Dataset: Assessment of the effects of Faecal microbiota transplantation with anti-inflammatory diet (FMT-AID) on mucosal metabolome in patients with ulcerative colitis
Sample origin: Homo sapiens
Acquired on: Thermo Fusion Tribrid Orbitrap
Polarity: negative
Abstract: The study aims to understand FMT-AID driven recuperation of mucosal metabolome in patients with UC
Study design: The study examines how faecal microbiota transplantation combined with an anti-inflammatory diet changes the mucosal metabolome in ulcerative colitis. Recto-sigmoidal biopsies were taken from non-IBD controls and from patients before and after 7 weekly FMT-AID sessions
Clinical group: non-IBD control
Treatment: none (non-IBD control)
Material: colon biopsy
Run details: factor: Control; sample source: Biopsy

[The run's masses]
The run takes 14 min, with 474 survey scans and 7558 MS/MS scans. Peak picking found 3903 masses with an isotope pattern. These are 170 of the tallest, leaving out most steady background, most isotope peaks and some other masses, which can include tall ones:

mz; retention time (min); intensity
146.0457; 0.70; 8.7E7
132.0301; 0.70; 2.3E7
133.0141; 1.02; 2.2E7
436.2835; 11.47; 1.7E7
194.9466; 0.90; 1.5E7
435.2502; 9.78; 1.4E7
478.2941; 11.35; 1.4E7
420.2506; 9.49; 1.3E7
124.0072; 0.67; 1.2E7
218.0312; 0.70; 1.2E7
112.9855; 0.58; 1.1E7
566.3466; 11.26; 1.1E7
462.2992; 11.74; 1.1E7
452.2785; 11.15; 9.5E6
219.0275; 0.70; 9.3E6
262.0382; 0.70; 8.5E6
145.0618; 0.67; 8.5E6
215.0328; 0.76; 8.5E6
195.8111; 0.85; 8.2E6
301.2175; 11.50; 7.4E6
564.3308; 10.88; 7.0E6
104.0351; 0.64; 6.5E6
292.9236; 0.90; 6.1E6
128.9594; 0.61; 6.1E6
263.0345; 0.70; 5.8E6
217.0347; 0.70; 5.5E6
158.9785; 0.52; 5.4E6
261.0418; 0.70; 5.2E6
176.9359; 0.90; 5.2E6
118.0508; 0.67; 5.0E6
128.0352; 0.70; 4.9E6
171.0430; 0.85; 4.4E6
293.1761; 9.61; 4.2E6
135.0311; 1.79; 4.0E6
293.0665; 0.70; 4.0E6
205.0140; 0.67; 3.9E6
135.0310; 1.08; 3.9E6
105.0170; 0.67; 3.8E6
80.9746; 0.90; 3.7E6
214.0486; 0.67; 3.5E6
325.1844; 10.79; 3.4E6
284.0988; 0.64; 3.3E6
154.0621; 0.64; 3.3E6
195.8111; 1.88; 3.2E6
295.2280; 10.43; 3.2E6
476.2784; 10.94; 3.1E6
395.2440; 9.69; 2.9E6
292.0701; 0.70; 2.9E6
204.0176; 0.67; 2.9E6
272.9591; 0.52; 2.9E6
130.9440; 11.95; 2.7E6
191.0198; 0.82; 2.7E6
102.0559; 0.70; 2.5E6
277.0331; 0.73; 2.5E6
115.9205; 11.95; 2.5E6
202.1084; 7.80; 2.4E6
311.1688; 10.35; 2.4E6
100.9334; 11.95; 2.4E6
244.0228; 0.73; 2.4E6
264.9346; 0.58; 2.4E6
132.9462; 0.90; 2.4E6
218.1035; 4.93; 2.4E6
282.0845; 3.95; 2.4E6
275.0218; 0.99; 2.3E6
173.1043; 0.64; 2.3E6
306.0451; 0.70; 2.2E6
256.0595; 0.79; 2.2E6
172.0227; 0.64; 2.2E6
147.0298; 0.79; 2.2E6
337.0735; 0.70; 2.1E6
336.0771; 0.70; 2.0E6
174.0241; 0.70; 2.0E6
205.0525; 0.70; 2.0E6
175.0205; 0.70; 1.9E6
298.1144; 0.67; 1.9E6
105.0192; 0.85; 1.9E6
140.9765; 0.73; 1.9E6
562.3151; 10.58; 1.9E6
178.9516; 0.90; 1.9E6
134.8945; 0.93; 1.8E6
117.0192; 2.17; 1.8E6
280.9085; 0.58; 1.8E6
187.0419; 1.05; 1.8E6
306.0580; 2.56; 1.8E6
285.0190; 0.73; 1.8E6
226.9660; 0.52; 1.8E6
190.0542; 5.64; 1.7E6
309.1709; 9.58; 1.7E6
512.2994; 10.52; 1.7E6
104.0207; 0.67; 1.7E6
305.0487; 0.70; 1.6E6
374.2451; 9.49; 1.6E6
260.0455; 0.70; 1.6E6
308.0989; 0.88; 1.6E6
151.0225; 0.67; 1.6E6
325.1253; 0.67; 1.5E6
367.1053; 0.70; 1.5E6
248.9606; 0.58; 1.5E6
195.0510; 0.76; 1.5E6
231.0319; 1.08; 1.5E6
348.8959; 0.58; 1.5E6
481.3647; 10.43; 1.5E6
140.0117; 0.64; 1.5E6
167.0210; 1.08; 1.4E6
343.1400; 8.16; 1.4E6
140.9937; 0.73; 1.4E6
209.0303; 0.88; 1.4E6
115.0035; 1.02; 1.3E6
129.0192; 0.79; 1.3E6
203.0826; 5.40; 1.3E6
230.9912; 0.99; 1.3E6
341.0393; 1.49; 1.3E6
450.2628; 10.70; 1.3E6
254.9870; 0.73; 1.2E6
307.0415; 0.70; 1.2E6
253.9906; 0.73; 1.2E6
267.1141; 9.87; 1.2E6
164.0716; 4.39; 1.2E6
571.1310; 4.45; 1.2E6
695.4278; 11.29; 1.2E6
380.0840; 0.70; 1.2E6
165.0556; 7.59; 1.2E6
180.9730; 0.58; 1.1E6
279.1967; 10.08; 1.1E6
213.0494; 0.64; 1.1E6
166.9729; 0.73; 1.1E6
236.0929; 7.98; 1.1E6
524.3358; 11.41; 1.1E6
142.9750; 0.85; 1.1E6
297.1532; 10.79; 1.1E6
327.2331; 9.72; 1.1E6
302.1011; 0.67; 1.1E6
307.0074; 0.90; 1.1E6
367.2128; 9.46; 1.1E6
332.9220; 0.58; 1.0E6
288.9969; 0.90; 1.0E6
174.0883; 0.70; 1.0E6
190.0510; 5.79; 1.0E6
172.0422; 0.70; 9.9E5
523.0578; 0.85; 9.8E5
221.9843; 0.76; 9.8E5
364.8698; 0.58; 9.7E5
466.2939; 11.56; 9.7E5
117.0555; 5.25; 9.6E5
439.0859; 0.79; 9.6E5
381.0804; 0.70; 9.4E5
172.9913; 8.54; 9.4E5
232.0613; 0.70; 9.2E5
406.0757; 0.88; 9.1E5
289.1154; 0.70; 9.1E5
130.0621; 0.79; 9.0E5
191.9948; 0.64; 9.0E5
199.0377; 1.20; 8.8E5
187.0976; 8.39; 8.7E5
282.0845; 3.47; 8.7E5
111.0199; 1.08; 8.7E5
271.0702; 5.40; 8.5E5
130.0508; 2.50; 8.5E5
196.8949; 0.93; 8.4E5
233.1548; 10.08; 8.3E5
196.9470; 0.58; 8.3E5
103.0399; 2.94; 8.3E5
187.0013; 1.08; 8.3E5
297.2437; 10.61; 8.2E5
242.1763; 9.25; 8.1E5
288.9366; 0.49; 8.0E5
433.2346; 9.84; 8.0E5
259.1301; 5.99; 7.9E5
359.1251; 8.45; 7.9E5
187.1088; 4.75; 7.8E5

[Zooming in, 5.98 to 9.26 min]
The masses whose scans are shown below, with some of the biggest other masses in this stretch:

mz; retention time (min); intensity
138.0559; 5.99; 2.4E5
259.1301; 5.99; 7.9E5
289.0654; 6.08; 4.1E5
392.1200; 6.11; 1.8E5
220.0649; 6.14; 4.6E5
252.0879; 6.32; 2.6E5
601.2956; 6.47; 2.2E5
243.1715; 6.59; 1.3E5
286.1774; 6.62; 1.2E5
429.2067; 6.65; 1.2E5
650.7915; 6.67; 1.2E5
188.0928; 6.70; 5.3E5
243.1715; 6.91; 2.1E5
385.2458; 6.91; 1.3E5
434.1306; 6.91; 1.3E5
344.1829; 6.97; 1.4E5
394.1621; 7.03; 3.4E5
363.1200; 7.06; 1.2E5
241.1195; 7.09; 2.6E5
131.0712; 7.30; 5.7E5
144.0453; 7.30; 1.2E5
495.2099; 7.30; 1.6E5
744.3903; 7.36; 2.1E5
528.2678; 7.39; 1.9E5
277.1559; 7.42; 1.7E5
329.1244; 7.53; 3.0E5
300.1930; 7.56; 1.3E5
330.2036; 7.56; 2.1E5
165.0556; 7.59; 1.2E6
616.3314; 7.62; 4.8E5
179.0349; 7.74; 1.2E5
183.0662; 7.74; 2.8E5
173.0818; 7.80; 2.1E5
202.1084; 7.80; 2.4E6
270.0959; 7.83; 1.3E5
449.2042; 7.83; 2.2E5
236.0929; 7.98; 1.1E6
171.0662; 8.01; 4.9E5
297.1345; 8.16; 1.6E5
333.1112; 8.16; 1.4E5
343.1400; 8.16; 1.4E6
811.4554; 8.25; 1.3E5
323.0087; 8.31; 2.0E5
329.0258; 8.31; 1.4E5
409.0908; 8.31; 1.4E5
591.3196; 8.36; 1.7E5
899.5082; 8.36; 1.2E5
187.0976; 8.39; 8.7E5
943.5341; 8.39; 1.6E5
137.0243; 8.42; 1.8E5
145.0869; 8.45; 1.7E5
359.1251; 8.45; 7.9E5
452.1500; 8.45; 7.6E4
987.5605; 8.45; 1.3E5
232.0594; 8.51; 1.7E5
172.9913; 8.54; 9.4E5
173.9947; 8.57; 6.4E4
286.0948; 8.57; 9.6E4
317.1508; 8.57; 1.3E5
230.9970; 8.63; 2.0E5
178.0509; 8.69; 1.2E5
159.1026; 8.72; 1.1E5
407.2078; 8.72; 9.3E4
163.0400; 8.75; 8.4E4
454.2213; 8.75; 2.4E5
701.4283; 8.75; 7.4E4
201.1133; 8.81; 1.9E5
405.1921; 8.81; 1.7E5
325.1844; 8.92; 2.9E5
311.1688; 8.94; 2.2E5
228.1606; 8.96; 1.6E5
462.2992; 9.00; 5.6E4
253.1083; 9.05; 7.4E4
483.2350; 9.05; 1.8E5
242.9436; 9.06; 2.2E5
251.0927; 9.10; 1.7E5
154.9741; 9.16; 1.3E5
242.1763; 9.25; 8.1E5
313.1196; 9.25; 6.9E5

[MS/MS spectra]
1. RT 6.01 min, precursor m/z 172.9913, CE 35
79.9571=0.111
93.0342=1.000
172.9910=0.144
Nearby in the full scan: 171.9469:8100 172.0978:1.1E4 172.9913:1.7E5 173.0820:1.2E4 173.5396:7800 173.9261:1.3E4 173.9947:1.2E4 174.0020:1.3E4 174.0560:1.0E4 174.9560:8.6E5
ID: [M-H]- of C6H6O4S; a weak lead is Phenylsulfate, O=S(=O)(O)Oc1ccccc1 or something close to it. Class: Organic sulfuric acids and derivatives.
Candidates for C6H6O4S [M-H]-, with the chance of each: Phenylsulfate, O=S(=O)(O)Oc1ccccc1 (48%); O-phenolsulfonic acid, O=S(=O)(O)c1ccccc1O (7%); m-Phenolsulfonic acid, O=S(=O)(O)c1cccc(O)c1 (4%); something else (41%)

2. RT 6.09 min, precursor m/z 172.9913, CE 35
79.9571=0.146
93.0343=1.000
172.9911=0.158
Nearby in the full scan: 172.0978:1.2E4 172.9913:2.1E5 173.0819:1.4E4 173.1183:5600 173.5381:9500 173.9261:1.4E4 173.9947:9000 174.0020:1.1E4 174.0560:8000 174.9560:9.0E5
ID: [M-H]- of C6H6O4S; a weak lead is Phenylsulfate, O=S(=O)(O)Oc1ccccc1 or something close to it. Class: Organic sulfuric acids and derivatives.
Candidates for C6H6O4S [M-H]-, with the chance of each: Phenylsulfate, O=S(=O)(O)Oc1ccccc1 (48%); O-phenolsulfonic acid, O=S(=O)(O)c1ccccc1O (10%); Phenolsulfonic acid, O=S(=O)(O)c1ccc(O)cc1 (4%); something else (38%)

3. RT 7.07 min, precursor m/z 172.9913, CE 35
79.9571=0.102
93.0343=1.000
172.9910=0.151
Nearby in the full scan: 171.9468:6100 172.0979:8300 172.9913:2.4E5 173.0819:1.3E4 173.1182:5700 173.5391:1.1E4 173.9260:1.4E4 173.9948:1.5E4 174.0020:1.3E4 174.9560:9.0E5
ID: Tentatively Phenylsulfate, O=S(=O)(O)Oc1ccccc1 (C6H6O4S, [M-H]-). Class: Organic sulfuric acids and derivatives.
Candidates for C6H6O4S [M-H]-, with the chance of each: Phenylsulfate, O=S(=O)(O)Oc1ccccc1 (60%); something else (40%)

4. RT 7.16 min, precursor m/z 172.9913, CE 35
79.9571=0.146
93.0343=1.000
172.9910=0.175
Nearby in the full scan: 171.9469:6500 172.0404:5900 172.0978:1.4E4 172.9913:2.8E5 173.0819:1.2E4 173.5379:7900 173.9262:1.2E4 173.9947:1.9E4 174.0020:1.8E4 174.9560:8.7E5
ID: Likely formula C6H6O4S ([M-H]-, ion C6H5O4S-).
Candidates for C6H6O4S [M-H]-, with the chance of each: O-phenolsulfonic acid, O=S(=O)(O)c1ccccc1O (16%); Phenylsulfate, O=S(=O)(O)Oc1ccccc1 (12%); Phenolsulfonic acid, O=S(=O)(O)c1ccc(O)cc1 (9%); m-Phenolsulfonic acid, O=S(=O)(O)c1cccc(O)c1 (8%); something else (55%)

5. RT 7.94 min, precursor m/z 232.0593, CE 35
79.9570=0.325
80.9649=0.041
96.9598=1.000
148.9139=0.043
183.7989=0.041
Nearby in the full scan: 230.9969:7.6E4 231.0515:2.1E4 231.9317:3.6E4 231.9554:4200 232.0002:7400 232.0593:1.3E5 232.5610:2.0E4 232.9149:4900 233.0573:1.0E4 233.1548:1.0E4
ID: Reads as inorganic or metal-containing ion.

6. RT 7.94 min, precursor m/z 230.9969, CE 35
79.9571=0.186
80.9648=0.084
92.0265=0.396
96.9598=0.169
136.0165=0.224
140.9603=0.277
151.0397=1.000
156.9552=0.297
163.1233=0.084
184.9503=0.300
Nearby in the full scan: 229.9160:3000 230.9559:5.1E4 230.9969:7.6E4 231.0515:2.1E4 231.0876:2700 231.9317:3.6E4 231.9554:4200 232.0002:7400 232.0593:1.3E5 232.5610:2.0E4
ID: Likely formula C8H8O6S ([M-H]-, ion C8H7O6S-).
Candidates for C8H8O6S [M-H]-, with the chance of each: methyl-4-hydroxybenzoate O-sulfate, COC(=O)c1ccc(OS(=O)(=O)O)cc1 (27%); Vanillin-4-sulfate, COc1cc(C=O)ccc1OS(=O)(=O)O (4%); COC(=O)c1cccc(OS(=O)(=O)O)c1 (in silico) (4%); something else (65%)

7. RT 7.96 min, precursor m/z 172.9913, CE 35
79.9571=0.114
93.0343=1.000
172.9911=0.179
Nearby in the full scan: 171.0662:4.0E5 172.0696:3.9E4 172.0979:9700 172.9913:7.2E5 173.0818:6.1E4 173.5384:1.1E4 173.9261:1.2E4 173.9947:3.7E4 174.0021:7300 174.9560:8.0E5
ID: Tentatively Phenylsulfate, O=S(=O)(O)Oc1ccccc1 (C6H6O4S, [M-H]-). Class: Organic sulfuric acids and derivatives.
Candidates for C6H6O4S [M-H]-, with the chance of each: Phenylsulfate, O=S(=O)(O)Oc1ccccc1 (60%); something else (40%)

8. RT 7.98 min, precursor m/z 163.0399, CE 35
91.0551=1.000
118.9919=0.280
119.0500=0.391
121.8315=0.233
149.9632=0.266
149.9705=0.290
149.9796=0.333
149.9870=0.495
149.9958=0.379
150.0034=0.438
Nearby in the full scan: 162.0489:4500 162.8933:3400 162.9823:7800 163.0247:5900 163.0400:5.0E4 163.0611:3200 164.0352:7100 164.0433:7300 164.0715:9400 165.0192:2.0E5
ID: Tentatively Phenylpyruvic acid, O=C(O)C(=O)Cc1ccccc1 (C9H8O3, [M-H]-). Some main peaks are unassigned, so the spectrum may be mixed.

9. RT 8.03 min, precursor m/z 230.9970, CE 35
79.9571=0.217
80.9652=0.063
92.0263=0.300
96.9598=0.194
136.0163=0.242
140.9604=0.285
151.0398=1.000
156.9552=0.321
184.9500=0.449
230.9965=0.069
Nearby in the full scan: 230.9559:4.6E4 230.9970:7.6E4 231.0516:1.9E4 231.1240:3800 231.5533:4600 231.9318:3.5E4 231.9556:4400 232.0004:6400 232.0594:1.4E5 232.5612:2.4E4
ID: Likely formula C8H8O6S ([M-H]-, ion C8H7O6S-). This scan alone may not settle the call. The spectrum may be mixed.
Candidates for C8H8O6S [M-H]-, with the chance of each: methyl-4-hydroxybenzoate O-sulfate, COC(=O)c1ccc(OS(=O)(=O)O)cc1 (44%); Vanillin-4-sulfate, COc1cc(C=O)ccc1OS(=O)(=O)O (4%); COC(=O)c1cccc(OS(=O)(=O)O)c1 (in silico) (3%); something else (49%)

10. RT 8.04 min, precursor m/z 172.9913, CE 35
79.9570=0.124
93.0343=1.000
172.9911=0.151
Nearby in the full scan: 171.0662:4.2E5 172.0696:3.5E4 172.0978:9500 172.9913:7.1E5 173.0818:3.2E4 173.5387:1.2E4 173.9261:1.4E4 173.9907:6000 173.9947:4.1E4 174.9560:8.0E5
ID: [M-H]- of C6H6O4S: Phenylsulfate, O=S(=O)(O)Oc1ccccc1. Class: Organic sulfuric acids and derivatives.
Candidates for C6H6O4S [M-H]-, with the chance of each: Phenylsulfate, O=S(=O)(O)Oc1ccccc1 (94%); something else (6%)

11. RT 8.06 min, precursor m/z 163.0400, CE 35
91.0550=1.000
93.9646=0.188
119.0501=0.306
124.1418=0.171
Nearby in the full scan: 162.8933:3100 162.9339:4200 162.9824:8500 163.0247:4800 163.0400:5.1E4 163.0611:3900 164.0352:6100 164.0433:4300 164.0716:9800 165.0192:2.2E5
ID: Likely formula C9H8O3 ([M-H]-, ion C9H7O3-).
Candidates for C9H8O3 [M-H]-, with the chance of each: enol-phenylpyruvic acid, O=C(O)C(O)=Cc1ccccc1 (11%); Cc1ccc(O)c2c1COC2=O (3%); Phenylpyruvic acid, O=C(O)C(=O)Cc1ccccc1 (3%); something else (83%)

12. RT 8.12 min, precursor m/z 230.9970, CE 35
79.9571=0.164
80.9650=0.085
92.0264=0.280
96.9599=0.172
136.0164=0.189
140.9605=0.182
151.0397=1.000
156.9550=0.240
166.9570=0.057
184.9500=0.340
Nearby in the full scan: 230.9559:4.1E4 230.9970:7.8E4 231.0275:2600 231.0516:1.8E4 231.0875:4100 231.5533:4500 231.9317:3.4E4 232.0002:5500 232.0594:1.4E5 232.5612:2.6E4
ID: Likely formula C8H8O6S ([M-H]-, ion C8H7O6S-).
Candidates for C8H8O6S [M-H]-, with the chance of each: methyl-4-hydroxybenzoate O-sulfate, COC(=O)c1ccc(OS(=O)(=O)O)cc1 (27%); Vanillin-4-sulfate, COc1cc(C=O)ccc1OS(=O)(=O)O (4%); COC(=O)c1cccc(OS(=O)(=O)O)c1 (in silico) (4%); something else (65%)

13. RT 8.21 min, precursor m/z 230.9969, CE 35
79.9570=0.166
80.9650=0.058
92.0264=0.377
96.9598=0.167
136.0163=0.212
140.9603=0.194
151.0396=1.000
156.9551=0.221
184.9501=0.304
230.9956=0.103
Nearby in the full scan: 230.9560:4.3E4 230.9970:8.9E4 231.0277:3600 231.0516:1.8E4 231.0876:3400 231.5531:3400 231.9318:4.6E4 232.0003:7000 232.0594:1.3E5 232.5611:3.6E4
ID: Likely formula C8H8O6S ([M-H]-, ion C8H7O6S-).
Candidates for C8H8O6S [M-H]-, with the chance of each: methyl-4-hydroxybenzoate O-sulfate, COC(=O)c1ccc(OS(=O)(=O)O)cc1 (27%); Vanillin-4-sulfate, COc1cc(C=O)ccc1OS(=O)(=O)O (4%); COC(=O)c1cccc(OS(=O)(=O)O)c1 (in silico) (4%); something else (65%)

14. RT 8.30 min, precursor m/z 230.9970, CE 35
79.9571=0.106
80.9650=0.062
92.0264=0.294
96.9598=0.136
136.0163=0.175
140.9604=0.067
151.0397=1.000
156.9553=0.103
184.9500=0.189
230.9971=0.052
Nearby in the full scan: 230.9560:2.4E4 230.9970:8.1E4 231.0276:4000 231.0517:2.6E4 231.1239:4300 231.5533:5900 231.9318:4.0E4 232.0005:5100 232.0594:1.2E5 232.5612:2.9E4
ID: Likely formula C8H8O6S ([M-H]-, ion C8H7O6S-).
Candidates for C8H8O6S [M-H]-, with the chance of each: methyl-4-hydroxybenzoate O-sulfate, COC(=O)c1ccc(OS(=O)(=O)O)cc1 (27%); Vanillin-4-sulfate, COc1cc(C=O)ccc1OS(=O)(=O)O (4%); COC(=O)c1cccc(OS(=O)(=O)O)c1 (in silico) (4%); something else (65%)

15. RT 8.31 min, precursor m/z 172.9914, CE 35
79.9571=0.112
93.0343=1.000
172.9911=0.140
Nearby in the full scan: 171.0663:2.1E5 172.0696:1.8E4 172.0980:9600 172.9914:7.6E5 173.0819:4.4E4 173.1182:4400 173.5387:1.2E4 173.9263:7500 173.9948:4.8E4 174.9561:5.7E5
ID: [M-H]- of C6H6O4S: Phenylsulfate, O=S(=O)(O)Oc1ccccc1. Class: Organic sulfuric acids and derivatives.
Candidates for C6H6O4S [M-H]-, with the chance of each: Phenylsulfate, O=S(=O)(O)Oc1ccccc1 (94%); something else (6%)

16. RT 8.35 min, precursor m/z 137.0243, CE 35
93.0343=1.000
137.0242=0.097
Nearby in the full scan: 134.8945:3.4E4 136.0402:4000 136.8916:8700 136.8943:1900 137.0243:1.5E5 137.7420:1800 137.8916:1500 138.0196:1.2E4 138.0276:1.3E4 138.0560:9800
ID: Likely formula C7H6O3 ([M-H]-, ion C7H5O3-).
Candidates for C7H6O3 [M-H]-, with the chance of each: Salicylic acid, O=C(O)c1ccccc1O (39%); 4-Hydroxybenzoic acid, O=C(O)c1ccc(O)cc1 (13%); 5-oxocyclohexa-1,3-diene-1-carboxylic acid, O=C1C=CC=C(C(=O)O)C1 (4%); something else (44%)

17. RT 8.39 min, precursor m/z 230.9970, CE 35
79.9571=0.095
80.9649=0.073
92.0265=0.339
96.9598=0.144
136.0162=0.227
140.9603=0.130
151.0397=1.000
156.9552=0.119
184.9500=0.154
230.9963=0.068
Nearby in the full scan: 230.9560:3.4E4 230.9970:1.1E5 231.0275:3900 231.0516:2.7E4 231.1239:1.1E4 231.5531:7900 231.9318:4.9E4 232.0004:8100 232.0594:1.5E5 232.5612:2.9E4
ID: Likely formula C8H8O6S ([M-H]-, ion C8H7O6S-).
Candidates for C8H8O6S [M-H]-, with the chance of each: methyl-4-hydroxybenzoate O-sulfate, COC(=O)c1ccc(OS(=O)(=O)O)cc1 (27%); Vanillin-4-sulfate, COc1cc(C=O)ccc1OS(=O)(=O)O (4%); COC(=O)c1cccc(OS(=O)(=O)O)c1 (in silico) (4%); something else (65%)

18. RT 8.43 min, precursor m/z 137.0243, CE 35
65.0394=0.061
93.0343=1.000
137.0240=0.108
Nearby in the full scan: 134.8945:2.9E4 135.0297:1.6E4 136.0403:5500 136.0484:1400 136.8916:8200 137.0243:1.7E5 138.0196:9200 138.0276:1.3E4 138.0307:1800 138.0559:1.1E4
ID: Likely formula C7H6O3 ([M-H]-, ion C7H5O3-).
Candidates for C7H6O3 [M-H]-, with the chance of each: Salicylic acid, O=C(O)c1ccccc1O (39%); 4-Hydroxybenzoic acid, O=C(O)c1ccc(O)cc1 (13%); 5-oxocyclohexa-1,3-diene-1-carboxylic acid, O=C1C=CC=C(C(=O)O)C1 (4%); something else (44%)

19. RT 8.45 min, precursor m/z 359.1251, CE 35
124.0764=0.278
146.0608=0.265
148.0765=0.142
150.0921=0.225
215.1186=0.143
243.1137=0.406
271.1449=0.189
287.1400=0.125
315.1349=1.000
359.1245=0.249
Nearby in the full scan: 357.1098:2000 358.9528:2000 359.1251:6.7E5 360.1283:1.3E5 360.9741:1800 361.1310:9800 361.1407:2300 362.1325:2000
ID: Likely formula C18H20N2O6 ([M-H]-, ion C18H19N2O6-). Class: Tetrapyrroles and derivatives.
Candidates for C18H20N2O6 [M-H]-, with the chance of each: CC1=C(CCC(=O)O)C(=Cc2[nH]c(C=O)c(C)c2CCC(=O)O)NC1=O (in silico) (12%); something else (88%)

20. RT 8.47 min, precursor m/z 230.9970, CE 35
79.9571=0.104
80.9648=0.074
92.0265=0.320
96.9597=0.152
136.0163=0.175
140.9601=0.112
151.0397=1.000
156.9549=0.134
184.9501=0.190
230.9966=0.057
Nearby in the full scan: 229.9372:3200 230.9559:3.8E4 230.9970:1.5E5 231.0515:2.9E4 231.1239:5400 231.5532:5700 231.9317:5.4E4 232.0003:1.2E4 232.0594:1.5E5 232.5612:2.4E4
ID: Likely formula C8H8O6S ([M-H]-, ion C8H7O6S-).
Candidates for C8H8O6S [M-H]-, with the chance of each: methyl-4-hydroxybenzoate O-sulfate, COC(=O)c1ccc(OS(=O)(=O)O)cc1 (27%); Vanillin-4-sulfate, COc1cc(C=O)ccc1OS(=O)(=O)O (4%); COC(=O)c1cccc(OS(=O)(=O)O)c1 (in silico) (4%); something else (65%)

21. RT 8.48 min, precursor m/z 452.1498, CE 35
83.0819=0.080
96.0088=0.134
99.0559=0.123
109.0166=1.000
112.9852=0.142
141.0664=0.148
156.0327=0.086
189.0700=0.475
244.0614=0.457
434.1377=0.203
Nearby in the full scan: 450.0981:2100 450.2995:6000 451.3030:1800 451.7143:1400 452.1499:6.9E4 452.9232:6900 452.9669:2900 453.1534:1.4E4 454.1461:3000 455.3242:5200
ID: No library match. Tentative formulas, best first: C20H26N3O7S-, score 0.81. If right, neutral C20H27N3O7S, [M-H]-. Losses from the precursor: H2O to 434.1377.

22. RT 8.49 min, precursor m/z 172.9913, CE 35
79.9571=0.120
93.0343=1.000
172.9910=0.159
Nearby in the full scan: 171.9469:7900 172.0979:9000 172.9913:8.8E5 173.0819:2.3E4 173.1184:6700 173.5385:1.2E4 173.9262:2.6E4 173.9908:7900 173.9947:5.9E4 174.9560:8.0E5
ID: [M-H]- of C6H6O4S: Phenylsulfate, O=S(=O)(O)Oc1ccccc1. Class: Organic sulfuric acids and derivatives.
Candidates for C6H6O4S [M-H]-, with the chance of each: Phenylsulfate, O=S(=O)(O)Oc1ccccc1 (94%); something else (6%)

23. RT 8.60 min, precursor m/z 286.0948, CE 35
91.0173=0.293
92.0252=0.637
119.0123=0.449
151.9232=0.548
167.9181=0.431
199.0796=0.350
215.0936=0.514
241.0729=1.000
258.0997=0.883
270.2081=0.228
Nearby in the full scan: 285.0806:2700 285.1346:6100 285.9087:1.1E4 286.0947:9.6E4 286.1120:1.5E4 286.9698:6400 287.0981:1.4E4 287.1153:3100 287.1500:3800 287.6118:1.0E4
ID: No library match. No confident formula. Losses from the precursor: CO to 258.0997, CH3NO to 241.0729.

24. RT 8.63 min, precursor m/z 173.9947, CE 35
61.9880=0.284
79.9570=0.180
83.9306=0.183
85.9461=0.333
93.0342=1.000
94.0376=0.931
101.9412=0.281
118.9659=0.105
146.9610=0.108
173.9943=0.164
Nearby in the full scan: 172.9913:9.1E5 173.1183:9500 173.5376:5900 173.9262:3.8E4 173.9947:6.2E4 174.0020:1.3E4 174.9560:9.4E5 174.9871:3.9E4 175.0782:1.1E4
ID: The ion is C6H5O4S-. What was isolated is the M+1 isotope of that ion. The spectrum may be mixed.

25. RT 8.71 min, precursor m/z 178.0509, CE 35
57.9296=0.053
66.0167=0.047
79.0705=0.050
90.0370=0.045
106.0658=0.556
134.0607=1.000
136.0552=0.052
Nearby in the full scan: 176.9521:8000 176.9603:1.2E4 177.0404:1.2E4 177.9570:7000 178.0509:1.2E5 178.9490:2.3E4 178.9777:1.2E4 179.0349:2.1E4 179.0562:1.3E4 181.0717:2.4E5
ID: Likely formula C9H9NO3 ([M-H]-, ion C9H8NO3-).

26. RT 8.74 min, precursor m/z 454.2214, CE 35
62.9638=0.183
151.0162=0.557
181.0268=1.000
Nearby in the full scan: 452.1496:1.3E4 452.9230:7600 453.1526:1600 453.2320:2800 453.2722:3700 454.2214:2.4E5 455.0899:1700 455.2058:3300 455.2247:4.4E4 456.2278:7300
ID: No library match. Tentative formulas, best first: C19H37NO9P-, score 0.88. If right, neutral C19H38NO9P, [M-H]-.

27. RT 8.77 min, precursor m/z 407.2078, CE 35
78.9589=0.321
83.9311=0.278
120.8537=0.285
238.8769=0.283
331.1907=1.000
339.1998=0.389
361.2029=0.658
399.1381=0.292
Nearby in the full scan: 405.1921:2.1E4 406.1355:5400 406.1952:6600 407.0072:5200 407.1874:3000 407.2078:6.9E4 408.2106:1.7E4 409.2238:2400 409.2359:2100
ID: The ion is C22H31O7-.

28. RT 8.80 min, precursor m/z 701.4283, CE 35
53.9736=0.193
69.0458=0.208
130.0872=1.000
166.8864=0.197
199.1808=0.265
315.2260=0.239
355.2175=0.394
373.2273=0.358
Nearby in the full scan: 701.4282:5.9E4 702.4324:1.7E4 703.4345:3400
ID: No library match. No confident formula.

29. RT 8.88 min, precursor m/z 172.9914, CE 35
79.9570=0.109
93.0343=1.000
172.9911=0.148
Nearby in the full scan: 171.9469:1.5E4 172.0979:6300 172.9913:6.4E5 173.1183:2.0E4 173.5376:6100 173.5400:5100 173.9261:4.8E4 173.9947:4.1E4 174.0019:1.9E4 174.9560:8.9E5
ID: [M-H]- of C6H6O4S: Phenylsulfate, O=S(=O)(O)Oc1ccccc1. Class: Organic sulfuric acids and derivatives.
Candidates for C6H6O4S [M-H]-, with the chance of each: Phenylsulfate, O=S(=O)(O)Oc1ccccc1 (94%); something else (6%)

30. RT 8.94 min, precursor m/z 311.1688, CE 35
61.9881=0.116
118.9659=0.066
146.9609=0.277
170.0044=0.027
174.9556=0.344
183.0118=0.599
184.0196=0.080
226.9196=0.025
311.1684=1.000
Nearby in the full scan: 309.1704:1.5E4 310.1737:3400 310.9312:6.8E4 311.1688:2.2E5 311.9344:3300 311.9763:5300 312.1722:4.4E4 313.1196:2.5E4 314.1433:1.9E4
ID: The ion is C17H27O3S-.

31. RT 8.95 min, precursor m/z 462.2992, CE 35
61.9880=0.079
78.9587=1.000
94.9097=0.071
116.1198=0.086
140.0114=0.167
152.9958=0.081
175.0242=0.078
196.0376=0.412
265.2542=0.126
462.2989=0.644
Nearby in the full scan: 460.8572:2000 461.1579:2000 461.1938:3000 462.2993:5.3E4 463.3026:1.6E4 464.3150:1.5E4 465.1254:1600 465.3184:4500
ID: Likely formula C23H46NO6P ([M-H]-, ion C23H45NO6P-). Class: Glycerophospholipids.

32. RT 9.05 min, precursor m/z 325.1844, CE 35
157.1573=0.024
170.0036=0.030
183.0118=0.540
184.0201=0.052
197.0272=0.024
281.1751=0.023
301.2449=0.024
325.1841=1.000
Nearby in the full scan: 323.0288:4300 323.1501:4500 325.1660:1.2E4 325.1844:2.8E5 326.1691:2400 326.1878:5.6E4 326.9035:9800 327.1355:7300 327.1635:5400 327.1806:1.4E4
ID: Likely formula C18H30O3S ([M-H]-, ion C18H29O3S-). Class: Benzene and substituted derivatives.
Candidates for C18H30O3S [M-H]-, with the chance of each: 4-dodecan-2-ylbenzenesulfonic acid, CCCCCCCCCCC(C)c1ccc(S(=O)(=O)O)cc1 (24%); 4-dodecan-3-ylbenzenesulfonic acid, CCCCCCCCCC(CC)c1ccc(S(=O)(=O)O)cc1 (23%); Dodecylbenzenesulfonic acid, CCCCCCCCCCCCc1ccc(S(=O)(=O)O)cc1 (5%); something else (48%)

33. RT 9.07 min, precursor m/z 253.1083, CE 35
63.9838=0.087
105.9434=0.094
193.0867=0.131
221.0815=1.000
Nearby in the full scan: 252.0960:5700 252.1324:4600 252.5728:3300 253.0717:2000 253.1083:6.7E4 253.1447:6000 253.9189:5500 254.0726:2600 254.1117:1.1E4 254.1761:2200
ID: The ion is C13H17O5-.

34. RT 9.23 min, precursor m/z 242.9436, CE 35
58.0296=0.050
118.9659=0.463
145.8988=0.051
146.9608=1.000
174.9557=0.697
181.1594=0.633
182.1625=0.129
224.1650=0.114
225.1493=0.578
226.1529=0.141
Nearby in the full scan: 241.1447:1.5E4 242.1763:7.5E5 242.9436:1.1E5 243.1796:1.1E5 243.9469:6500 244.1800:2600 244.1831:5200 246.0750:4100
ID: Reads as inorganic or metal-containing ion. This scan alone may not settle the call. The spectrum may be mixed.

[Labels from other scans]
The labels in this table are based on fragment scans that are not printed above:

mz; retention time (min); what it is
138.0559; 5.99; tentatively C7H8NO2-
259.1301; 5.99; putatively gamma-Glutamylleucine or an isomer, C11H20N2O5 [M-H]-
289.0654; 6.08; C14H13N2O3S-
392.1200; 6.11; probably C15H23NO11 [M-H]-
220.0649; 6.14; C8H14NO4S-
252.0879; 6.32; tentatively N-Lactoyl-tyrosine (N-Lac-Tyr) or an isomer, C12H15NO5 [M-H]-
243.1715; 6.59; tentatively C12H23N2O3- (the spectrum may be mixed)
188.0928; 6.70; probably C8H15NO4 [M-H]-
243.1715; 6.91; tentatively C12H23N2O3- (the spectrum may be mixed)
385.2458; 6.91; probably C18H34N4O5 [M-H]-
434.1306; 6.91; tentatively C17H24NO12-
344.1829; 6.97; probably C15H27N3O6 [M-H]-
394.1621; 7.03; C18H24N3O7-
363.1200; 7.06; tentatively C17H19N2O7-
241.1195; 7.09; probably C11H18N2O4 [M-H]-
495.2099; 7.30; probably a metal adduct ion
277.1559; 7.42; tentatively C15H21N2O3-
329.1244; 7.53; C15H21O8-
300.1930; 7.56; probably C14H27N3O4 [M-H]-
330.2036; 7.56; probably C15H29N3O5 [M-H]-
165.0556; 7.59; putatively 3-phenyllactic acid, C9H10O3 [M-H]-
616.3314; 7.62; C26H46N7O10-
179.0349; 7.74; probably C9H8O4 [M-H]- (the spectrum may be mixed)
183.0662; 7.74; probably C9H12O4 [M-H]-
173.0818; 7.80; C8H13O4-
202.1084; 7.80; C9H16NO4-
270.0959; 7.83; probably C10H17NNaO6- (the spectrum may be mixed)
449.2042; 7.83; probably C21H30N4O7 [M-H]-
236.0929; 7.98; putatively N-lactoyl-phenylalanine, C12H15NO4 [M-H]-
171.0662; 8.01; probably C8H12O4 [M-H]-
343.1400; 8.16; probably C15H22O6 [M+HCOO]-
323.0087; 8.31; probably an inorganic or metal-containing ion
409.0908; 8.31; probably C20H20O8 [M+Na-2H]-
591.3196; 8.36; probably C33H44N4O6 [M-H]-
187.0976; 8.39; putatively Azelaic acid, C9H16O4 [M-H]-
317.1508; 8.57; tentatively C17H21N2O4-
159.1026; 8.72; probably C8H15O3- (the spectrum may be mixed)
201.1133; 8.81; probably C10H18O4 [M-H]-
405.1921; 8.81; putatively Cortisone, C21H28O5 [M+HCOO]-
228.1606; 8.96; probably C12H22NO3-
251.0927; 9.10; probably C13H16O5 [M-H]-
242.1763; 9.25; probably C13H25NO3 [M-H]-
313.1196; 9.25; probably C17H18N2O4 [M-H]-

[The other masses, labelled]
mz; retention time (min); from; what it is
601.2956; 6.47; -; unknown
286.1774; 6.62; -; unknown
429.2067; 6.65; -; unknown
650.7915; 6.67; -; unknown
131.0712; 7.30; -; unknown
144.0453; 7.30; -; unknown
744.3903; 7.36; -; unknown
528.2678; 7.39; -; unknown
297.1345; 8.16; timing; probably [M-H]- of the molecule that gives 343.1400 (C15H22O6)
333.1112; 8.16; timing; probably [M+Cl]- of the molecule that gives 343.1400 (C15H22O6)
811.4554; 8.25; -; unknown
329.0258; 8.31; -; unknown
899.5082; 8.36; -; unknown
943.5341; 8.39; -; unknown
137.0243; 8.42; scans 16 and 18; probably C7H6O3 [M-H]-
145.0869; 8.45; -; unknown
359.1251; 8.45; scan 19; probably C18H20N2O6 [M-H]-
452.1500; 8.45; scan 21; unknown
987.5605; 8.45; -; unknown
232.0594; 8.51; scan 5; probably an inorganic or metal-containing ion
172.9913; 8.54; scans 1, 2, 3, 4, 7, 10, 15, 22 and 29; Phenylsulfate, C6H6O4S [M-H]-
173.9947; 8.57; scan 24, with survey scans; probably an isotope peak of 172.9913
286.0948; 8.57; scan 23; unknown
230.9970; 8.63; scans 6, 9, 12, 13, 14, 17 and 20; probably C8H8O6S [M-H]-
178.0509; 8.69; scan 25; probably C9H9NO3 [M-H]-
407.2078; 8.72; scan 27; probably C22H31O7-
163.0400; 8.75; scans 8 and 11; tentatively Phenylpyruvic acid, C9H8O3 [M-H]- (the spectrum may be mixed)
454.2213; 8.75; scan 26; unknown
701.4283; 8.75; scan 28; unknown
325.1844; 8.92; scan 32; probably C18H30O3S [M-H]-
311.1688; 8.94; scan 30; probably C17H27O3S-
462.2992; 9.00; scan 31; probably C23H46NO6P [M-H]-
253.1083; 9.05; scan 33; C13H17O5-
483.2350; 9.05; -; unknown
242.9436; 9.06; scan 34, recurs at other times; probably an inorganic or metal-containing ion (perhaps background, or a peak's tail)
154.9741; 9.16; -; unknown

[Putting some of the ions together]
- At 8.16 min, 3 masses probably come from one molecule, C15H22O6: 343.1400 [M+HCOO]-, 297.1345 [M-H]- and 333.1112 [M+Cl]-.